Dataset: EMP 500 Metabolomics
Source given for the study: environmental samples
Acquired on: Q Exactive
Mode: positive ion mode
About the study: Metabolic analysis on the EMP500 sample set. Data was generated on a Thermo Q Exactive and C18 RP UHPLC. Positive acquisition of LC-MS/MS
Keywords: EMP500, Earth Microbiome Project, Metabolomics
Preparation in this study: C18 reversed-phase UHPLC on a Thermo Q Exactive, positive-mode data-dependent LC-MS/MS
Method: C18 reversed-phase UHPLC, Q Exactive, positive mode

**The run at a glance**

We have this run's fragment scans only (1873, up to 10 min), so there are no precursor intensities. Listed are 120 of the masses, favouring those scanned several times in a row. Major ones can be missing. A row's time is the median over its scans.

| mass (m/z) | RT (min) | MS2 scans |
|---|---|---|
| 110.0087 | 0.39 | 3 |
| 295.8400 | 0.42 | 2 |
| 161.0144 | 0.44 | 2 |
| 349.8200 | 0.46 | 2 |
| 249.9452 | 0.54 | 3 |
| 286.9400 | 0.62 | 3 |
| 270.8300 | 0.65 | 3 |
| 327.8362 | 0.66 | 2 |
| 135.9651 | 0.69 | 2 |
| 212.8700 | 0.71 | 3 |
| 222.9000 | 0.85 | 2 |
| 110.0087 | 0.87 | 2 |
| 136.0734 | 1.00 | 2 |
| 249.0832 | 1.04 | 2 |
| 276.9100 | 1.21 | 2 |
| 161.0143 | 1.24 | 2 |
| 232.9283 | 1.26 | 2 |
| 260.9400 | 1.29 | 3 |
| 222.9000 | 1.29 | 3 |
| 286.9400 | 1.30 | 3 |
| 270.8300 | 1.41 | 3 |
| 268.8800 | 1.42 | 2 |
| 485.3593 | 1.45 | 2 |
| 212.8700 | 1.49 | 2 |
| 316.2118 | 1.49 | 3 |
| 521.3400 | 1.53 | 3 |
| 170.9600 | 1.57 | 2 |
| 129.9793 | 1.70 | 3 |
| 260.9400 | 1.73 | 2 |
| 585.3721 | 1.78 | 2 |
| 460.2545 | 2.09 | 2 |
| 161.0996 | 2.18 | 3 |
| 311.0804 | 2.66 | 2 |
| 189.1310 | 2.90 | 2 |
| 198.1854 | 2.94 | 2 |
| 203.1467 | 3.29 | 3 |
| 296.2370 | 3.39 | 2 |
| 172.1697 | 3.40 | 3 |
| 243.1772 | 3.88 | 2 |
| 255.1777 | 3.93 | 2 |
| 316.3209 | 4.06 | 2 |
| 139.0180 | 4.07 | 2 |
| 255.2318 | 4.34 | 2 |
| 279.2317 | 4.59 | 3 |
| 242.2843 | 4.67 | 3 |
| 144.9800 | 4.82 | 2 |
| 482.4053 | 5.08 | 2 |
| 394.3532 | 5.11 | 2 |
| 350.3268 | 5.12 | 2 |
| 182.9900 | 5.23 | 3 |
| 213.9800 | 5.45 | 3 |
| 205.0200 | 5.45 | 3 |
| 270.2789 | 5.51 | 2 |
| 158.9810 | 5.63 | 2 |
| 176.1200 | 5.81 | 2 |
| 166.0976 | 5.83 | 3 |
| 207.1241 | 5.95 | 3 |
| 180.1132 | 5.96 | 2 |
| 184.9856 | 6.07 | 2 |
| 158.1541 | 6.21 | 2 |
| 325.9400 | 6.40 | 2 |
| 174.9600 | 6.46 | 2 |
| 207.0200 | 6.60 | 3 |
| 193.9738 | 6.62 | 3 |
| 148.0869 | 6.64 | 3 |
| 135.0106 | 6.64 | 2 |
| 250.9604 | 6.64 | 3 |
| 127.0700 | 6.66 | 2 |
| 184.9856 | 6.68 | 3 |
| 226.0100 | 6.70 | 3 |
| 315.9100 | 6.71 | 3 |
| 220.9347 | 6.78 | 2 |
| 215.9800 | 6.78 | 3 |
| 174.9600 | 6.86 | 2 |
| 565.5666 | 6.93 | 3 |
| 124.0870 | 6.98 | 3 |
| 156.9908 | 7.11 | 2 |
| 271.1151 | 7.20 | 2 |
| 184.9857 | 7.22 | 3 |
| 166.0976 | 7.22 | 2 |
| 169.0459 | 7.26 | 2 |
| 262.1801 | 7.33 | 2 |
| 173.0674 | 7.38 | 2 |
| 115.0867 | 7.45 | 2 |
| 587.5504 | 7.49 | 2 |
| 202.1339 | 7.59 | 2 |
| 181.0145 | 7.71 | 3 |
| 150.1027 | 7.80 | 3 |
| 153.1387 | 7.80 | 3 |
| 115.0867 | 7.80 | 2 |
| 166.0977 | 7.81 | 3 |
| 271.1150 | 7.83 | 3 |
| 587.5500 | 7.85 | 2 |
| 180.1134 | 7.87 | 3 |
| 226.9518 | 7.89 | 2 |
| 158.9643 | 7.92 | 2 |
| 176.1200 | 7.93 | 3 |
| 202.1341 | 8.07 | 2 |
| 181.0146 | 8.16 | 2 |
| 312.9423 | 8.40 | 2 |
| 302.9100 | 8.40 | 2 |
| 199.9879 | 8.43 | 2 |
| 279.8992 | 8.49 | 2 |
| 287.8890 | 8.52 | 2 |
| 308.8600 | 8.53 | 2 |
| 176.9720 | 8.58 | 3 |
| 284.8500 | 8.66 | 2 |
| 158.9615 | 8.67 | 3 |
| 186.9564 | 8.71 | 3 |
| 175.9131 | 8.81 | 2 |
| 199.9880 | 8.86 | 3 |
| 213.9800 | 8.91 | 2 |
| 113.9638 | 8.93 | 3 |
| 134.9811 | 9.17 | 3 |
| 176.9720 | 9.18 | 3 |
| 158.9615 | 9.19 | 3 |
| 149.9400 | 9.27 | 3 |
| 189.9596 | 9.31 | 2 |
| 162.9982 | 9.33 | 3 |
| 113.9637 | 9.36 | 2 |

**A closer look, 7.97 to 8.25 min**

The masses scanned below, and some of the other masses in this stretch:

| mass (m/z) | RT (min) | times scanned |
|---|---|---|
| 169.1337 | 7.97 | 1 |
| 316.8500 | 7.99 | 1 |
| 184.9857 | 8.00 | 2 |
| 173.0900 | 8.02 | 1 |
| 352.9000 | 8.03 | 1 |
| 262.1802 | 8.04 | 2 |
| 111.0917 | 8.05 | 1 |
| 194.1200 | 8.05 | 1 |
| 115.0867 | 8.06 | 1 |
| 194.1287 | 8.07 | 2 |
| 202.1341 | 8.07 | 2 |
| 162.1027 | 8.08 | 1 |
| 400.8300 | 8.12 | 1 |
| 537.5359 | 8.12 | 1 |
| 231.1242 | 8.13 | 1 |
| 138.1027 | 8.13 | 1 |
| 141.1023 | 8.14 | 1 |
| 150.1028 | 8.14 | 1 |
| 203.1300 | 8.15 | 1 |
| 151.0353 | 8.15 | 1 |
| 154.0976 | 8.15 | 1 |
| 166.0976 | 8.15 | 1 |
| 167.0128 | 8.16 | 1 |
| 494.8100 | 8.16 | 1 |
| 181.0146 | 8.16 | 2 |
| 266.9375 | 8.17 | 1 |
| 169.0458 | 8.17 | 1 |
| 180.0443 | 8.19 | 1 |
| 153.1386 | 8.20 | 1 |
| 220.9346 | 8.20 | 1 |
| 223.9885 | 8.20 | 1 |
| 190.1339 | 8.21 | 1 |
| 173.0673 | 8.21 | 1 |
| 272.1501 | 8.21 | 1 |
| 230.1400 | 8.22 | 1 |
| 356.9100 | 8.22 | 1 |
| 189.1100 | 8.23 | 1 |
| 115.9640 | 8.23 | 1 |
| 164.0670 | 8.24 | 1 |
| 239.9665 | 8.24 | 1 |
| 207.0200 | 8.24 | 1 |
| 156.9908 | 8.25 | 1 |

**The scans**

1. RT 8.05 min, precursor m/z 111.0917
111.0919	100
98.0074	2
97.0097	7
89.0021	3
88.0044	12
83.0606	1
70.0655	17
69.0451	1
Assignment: Ion formula C6H11N2+; adduct and structure open.

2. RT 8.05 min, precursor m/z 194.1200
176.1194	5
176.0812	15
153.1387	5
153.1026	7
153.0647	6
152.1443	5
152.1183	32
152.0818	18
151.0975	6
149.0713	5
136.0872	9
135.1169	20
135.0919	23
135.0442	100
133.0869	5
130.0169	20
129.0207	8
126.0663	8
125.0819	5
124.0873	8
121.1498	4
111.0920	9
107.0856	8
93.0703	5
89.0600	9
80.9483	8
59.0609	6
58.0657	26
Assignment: Low-mass fragments fit 89.0600 C4H9O2+, 58.0657 C3H8N+. No confident formula. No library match.

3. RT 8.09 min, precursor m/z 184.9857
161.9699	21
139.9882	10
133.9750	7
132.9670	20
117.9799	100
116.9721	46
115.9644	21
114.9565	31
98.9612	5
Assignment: Reads as inorganic or metal-containing ion.

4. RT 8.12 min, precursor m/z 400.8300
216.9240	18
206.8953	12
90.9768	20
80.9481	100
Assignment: Reads as inorganic or metal-containing ion.

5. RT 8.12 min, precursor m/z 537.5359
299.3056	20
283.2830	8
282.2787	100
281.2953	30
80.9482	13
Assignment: [M+H]+ of C34H68N2O2; a weak lead is N-[2-(hexadecanoylamino)ethyl]hexadecanamide, CCCCCCCCCCCCCCCC(=O)NCCNC(=O)CCCCCCCCCCCCCCC or something close to it. A better scan would help confirm this.
Peak assignments: 299.3056: C18H39N2O+; 282.2787: C18H36NO+; 281.2953: C18H37N2+

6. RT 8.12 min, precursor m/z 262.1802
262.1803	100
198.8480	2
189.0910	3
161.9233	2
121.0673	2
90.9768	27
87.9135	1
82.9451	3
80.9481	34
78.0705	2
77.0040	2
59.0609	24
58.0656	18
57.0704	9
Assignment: Tentative composition C16H24NO2+. A better scan would help confirm this.

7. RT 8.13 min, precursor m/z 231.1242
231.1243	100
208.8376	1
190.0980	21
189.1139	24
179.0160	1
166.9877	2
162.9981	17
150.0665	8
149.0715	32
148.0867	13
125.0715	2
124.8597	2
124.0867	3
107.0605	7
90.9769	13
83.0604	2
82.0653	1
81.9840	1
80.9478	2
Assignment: Ion formula C12H15N4O+; adduct and structure open. A better scan would help confirm this.
Peak assignments: 231.1243: C12H15N4O+ precursor; 190.0980: C10H12N3O+ (C2H3N lost); 189.1139: C10H13N4+ (C2H2O lost); 150.0665: C7H8N3O+ (C5H7N lost); 149.0715: C8H9N2O+ (C4H6N2 lost); 148.0867: C8H10N3+ (C4H5NO lost); 125.0715: C6H9N2O+ (C6H6N2 lost); 124.0867: C6H10N3+ (C6H5NO lost); 107.0605: C6H7N2+ (C6H8N2O lost); 83.0604: C4H7N2+ (C8H8N2O lost); 82.0653: C5H8N+ (C7H7N3O lost)

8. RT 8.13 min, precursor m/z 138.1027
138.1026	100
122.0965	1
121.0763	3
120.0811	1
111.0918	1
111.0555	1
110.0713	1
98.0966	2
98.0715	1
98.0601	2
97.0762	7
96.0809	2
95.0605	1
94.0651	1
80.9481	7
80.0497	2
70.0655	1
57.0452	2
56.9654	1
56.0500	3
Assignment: Tentative composition C7H12N3+.
Peak assignments: 138.1026: C7H12N3+ precursor; 121.0763: C7H9N2+ (NH3 lost); 111.0918: C6H11N2+ (HCN lost); 110.0713: C5H8N3+ (C2H4 lost); 98.0966: C6H12N+ (CN2 lost); 98.0715: C4H8N3+ (C3H4 lost); 97.0762: C5H9N2+ (C2H3N lost); 96.0809: C6H10N+ (CH2N2 lost); 95.0605: C5H7N2+ (C2H5N lost); 94.0651: C6H8N+ (CH4N2 lost); 80.0497: C5H6N+ (C2H6N2 lost); 70.0655: C4H8N+ (C3H4N2 lost); 57.0452: C2H5N2+ (C5H7N lost); 56.0500: C3H6N+ (C4H6N2 lost)

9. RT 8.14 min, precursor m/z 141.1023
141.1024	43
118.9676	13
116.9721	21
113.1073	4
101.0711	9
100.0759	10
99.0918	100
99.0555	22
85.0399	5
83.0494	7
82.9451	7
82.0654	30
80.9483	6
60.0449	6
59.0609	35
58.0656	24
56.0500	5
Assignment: Likely formula C7H12N2O ([M+H]+, ion C7H13N2O+).
Peak assignments: 141.1024: C7H13N2O+ precursor; 113.1073: C6H13N2+ (CO lost); 101.0711: C4H9N2O+ (C3H4 lost); 100.0759: C5H10NO+ (C2H3N lost); 99.0918: C5H11N2+ (C2H2O lost); 99.0555: C4H7N2O+ (C3H6 lost); 85.0399: C3H5N2O+ (C4H8 lost); 83.0494: C5H7O+ (C2H6N2 lost); 82.0654: C5H8N+ (C2H5NO lost); 60.0449: C2H6NO+ (C5H7N lost); 59.0609: C2H7N2+ (C5H6O lost); 58.0656: C3H8N+ (C4H5NO lost); 56.0500: C3H6N+ (C4H7NO lost)

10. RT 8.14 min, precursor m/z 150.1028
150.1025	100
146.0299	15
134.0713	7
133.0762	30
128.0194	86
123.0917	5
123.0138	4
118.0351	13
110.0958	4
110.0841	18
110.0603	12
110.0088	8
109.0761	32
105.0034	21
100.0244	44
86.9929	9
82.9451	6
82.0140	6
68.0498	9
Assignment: Ion formula C8H12N3+; adduct and structure open.

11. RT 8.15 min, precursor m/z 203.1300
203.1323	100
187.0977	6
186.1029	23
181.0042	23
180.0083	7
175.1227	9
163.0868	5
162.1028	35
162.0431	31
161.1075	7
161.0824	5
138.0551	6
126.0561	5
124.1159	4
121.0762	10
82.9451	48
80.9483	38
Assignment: Neutral losses: NH3 to 186.1029, C3H6 to 161.0824. Low-mass fragments fit 161.1075 C10H13N2+, 121.0762 C7H9N2+. No confident formula. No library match.

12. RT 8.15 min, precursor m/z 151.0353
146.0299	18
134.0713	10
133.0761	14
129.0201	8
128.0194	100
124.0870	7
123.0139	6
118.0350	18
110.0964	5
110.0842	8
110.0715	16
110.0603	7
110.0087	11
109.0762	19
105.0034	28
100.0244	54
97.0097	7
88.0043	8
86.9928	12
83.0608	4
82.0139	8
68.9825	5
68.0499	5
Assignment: Probably not a sample metabolite as such: magnesium adduct ion, MgC5H7N2O2+.

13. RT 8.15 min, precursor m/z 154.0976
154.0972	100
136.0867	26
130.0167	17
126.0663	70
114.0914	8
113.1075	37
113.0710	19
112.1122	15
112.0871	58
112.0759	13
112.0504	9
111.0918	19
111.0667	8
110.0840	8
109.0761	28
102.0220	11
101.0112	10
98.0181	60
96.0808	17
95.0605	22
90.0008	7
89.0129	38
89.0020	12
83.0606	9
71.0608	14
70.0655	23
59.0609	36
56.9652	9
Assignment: Likely formula C7H11N3O ([M+H]+, ion C7H12N3O+).
Peak assignments: 154.0972: C7H12N3O+ precursor; 136.0867: C7H10N3+ (H2O lost); 126.0663: C5H8N3O+ (C2H4 lost); 114.0914: C6H12NO+ (CN2 lost); 113.0710: C5H9N2O+ (C2H3N lost); 112.0871: C5H10N3+ (C2H2O lost); 112.0759: C6H10NO+ (CH2N2 lost); 112.0504: C4H6N3O+ (C3H6 lost); 111.0918: C6H11N2+ (HNCO lost); 109.0761: C6H9N2+ (CH3NO lost); 96.0808: C6H10N+ (CH2N2O lost); 95.0605: C5H7N2+ (C2H5NO lost); 83.0606: C4H7N2+ (C3H5NO lost); 71.0608: C3H7N2+ (C4H5NO lost); 70.0655: C4H8N+ (C3H4N2O lost); 59.0609: C2H7N2+ (C5H5NO lost)
Possible structures for C7H11N3O [M+H]+ (probability): N-Acetylhistamine, CC(=O)NCCc1c[nH]cn1, p=14%; none of these, p=86%

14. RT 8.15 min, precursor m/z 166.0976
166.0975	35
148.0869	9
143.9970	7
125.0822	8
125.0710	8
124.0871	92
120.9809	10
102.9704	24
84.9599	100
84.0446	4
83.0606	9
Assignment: Tentative composition C8H12N3O+.

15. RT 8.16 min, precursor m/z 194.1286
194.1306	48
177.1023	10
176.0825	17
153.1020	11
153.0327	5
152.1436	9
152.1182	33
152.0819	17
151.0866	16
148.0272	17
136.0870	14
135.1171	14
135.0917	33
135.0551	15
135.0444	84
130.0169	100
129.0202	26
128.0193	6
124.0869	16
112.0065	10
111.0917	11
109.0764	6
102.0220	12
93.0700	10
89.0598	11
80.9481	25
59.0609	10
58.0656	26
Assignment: Tentative composition C10H16N3O+.

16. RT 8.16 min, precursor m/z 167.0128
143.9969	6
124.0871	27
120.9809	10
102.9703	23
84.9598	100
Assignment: Probably not a sample metabolite as such: calcium adduct ion, CaC5H7N2O2+.

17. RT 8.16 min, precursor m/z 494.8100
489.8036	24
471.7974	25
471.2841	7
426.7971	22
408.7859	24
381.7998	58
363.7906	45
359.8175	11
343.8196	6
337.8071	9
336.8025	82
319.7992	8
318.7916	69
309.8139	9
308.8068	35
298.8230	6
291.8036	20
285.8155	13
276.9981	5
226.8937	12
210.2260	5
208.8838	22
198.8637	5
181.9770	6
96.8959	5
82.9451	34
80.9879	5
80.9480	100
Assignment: Reads as inorganic or metal-containing ion.

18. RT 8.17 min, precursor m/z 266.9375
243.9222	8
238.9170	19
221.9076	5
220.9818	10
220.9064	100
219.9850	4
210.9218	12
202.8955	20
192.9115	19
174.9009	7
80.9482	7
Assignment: Reads as inorganic or metal-containing ion.

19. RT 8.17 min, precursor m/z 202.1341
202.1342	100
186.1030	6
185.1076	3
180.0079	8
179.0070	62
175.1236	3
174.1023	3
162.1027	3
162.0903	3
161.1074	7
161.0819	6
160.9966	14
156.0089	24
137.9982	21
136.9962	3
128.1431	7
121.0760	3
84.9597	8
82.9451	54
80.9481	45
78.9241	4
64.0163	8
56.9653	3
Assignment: Tentative composition C12H16N3+. A better scan would help confirm this. Some main peaks are unassigned, so the spectrum may be mixed.

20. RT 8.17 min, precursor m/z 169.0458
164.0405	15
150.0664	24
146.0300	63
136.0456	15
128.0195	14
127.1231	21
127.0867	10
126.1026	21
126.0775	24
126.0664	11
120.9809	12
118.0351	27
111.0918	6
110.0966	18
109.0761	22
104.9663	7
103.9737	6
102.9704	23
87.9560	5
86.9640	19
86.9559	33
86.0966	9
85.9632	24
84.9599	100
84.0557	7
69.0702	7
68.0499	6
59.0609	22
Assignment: Low-mass fragments fit 69.0702 C5H9+. No confident formula. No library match.

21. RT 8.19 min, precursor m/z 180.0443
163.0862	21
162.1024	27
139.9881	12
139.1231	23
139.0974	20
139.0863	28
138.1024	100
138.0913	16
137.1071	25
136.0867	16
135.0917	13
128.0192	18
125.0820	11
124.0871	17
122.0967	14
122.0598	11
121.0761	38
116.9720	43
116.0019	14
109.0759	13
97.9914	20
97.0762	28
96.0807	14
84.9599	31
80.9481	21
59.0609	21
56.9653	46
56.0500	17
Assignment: Probably not a sample metabolite as such: calcium adduct ion, CaC6H10N3O+. A better scan would help confirm this.

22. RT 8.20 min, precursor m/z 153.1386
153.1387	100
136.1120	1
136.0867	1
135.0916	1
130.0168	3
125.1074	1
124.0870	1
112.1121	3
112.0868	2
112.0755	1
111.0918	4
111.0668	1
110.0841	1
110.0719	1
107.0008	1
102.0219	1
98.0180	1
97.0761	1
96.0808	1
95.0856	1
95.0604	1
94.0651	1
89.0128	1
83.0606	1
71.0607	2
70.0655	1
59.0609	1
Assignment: Ion formula C9H17N2+; adduct and structure open.
Peak assignments: 153.1387: C9H17N2+ precursor; 136.1120: C9H14N+ (NH3 lost); 125.1074: C7H13N2+ (C2H4 lost); 112.1121: C7H14N+ (C2H3N lost); 111.0918: C6H11N2+ (C3H6 lost); 97.0761: C5H9N2+ (C4H8 lost); 96.0808: C6H10N+ (C3H7N lost); 95.0856: C7H11+ (C2H6N2 lost); 95.0604: C5H7N2+ (C4H10 lost); 94.0651: C6H8N+ (C3H9N lost); 83.0606: C4H7N2+ (C5H10 lost); 71.0607: C3H7N2+ (C6H10 lost); 70.0655: C4H8N+ (C5H9N lost); 59.0609: C2H7N2+ (C7H10 lost)

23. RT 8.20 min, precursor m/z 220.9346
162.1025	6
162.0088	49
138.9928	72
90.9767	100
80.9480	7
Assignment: Reads as inorganic or metal-containing ion. A better scan would help confirm this.

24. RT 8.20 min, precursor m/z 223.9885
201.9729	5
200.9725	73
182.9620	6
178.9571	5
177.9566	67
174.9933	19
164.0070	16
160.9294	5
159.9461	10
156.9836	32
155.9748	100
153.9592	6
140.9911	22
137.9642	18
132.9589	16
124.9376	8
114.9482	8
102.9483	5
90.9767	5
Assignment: Reads as inorganic or metal-containing ion.

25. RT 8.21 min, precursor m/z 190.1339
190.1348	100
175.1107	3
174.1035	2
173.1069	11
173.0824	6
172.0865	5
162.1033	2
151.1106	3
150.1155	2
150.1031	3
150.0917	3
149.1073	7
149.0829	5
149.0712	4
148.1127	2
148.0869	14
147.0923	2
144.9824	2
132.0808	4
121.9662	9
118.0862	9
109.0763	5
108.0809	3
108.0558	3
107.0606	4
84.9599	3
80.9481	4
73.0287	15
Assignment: Tentative composition C11H16N3+. This spectrum alone may not be enough to confirm it.
Peak assignments: 190.1348: C11H16N3+ precursor; 175.1107: C10H13N3+•; 174.1035: C10H12N3+ (CH4 lost); 173.1069: C11H13N2+ (NH3 lost); 162.1033: C9H12N3+ (C2H4 lost); 151.1106: C8H13N3+•; 150.1155: C9H14N2+•; 150.1031: C8H12N3+ (C3H4 lost); 149.1073: C9H13N2+ (C2H3N lost); 148.1127: C10H14N+ (CH2N2 lost); 148.0869: C8H10N3+ (C3H6 lost); 147.0923: C9H11N2+ (C2H5N lost); 132.0808: C9H10N+ (C2H6N2 lost); 109.0763: C6H9N2+ (C5H7N lost); 108.0809: C7H10N+ (C4H6N2 lost); 108.0558: C5H6N3+ (C6H10 lost); 107.0606: C6H7N2+ (C5H9N lost)

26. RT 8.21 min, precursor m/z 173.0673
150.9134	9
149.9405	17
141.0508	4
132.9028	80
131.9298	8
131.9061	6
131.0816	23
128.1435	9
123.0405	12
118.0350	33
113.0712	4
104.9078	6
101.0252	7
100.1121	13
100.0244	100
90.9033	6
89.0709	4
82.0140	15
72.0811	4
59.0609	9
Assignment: Low-mass fragments fit 59.0609 C2H7N2+. No confident formula. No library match.

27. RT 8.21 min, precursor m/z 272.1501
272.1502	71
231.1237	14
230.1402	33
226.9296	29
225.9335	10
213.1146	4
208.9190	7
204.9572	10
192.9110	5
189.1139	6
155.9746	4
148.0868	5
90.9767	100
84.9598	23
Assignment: Tentative composition C14H18N5O+. This ion alone may not settle the call. Some main peaks are unassigned, so the spectrum may be mixed.

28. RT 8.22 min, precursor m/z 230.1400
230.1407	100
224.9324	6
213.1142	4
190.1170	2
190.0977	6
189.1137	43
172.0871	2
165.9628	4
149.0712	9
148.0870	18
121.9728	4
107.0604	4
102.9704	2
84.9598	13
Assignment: Ion formula C12H16N5+; adduct and structure open.
Peak assignments: 230.1407: C12H16N5+ precursor; 213.1142: C12H13N4+ (NH3 lost); 189.1137: C10H13N4+ (C2H3N lost); 172.0871: C10H10N3+ (C2H6N2 lost); 148.0870: C8H10N3+ (C4H6N2 lost); 107.0604: C6H7N2+ (C6H9N3 lost)

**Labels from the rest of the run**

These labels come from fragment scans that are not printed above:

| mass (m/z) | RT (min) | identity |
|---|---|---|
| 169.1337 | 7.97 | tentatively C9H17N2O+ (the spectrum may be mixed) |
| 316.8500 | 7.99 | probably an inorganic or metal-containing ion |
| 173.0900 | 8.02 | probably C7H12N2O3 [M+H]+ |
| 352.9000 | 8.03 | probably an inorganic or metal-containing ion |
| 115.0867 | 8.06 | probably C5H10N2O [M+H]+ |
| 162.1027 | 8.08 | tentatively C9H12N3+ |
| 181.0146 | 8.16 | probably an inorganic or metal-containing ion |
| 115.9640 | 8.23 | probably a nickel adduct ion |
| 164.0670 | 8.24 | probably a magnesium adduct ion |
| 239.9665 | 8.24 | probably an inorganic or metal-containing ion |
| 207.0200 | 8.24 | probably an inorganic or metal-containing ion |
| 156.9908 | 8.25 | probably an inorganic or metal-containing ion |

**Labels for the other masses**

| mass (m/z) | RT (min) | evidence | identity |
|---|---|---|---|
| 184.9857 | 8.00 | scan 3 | probably an inorganic or metal-containing ion |
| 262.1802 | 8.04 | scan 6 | tentatively C16H24NO2+ |
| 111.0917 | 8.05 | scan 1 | probably C6H11N2+ |
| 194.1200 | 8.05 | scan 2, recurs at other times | unlabelled (perhaps background, or a peak's tail) |
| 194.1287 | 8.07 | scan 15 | tentatively C10H16N3O+ |
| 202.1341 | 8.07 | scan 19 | tentatively C12H16N3+ (the spectrum may be mixed) |
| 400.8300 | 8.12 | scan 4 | probably an inorganic or metal-containing ion |
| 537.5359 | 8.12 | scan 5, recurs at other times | tentatively N-[2-(hexadecanoylamino)ethyl]hexadecanamide or an isomer, C34H68N2O2 [M+H]+, usually a lab contaminant (perhaps background, or a peak's tail) |
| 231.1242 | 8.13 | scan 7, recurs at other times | probably C12H15N4O+ (perhaps background, or a peak's tail) |
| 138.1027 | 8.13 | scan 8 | tentatively C7H12N3+ |
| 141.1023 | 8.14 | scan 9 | probably C7H12N2O [M+H]+ |
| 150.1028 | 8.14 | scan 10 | probably C8H12N3+ |
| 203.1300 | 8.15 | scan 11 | unlabelled |
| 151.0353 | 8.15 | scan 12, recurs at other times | probably a magnesium adduct ion (perhaps background, or a peak's tail) |
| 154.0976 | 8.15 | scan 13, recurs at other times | probably C7H11N3O [M+H]+ (perhaps background, or a peak's tail) |
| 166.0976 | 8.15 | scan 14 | tentatively C8H12N3O+ |
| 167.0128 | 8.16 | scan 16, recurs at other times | probably a calcium adduct ion (perhaps background, or a peak's tail) |
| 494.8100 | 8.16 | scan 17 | probably an inorganic or metal-containing ion |
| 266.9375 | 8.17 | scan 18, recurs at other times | probably an inorganic or metal-containing ion (perhaps background, or a peak's tail) |
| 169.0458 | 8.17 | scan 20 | unlabelled |
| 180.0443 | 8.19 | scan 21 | probably a calcium adduct ion |
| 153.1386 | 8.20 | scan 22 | C9H17N2+ |
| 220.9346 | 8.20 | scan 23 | probably an inorganic or metal-containing ion |
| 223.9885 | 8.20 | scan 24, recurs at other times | probably an inorganic or metal-containing ion (perhaps background, or a peak's tail) |
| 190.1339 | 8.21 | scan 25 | tentatively C11H16N3+ |
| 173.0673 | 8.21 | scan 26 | unlabelled |
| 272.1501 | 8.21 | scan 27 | tentatively C14H18N5O+ (the spectrum may be mixed) |
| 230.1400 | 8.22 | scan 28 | C12H16N5+ |
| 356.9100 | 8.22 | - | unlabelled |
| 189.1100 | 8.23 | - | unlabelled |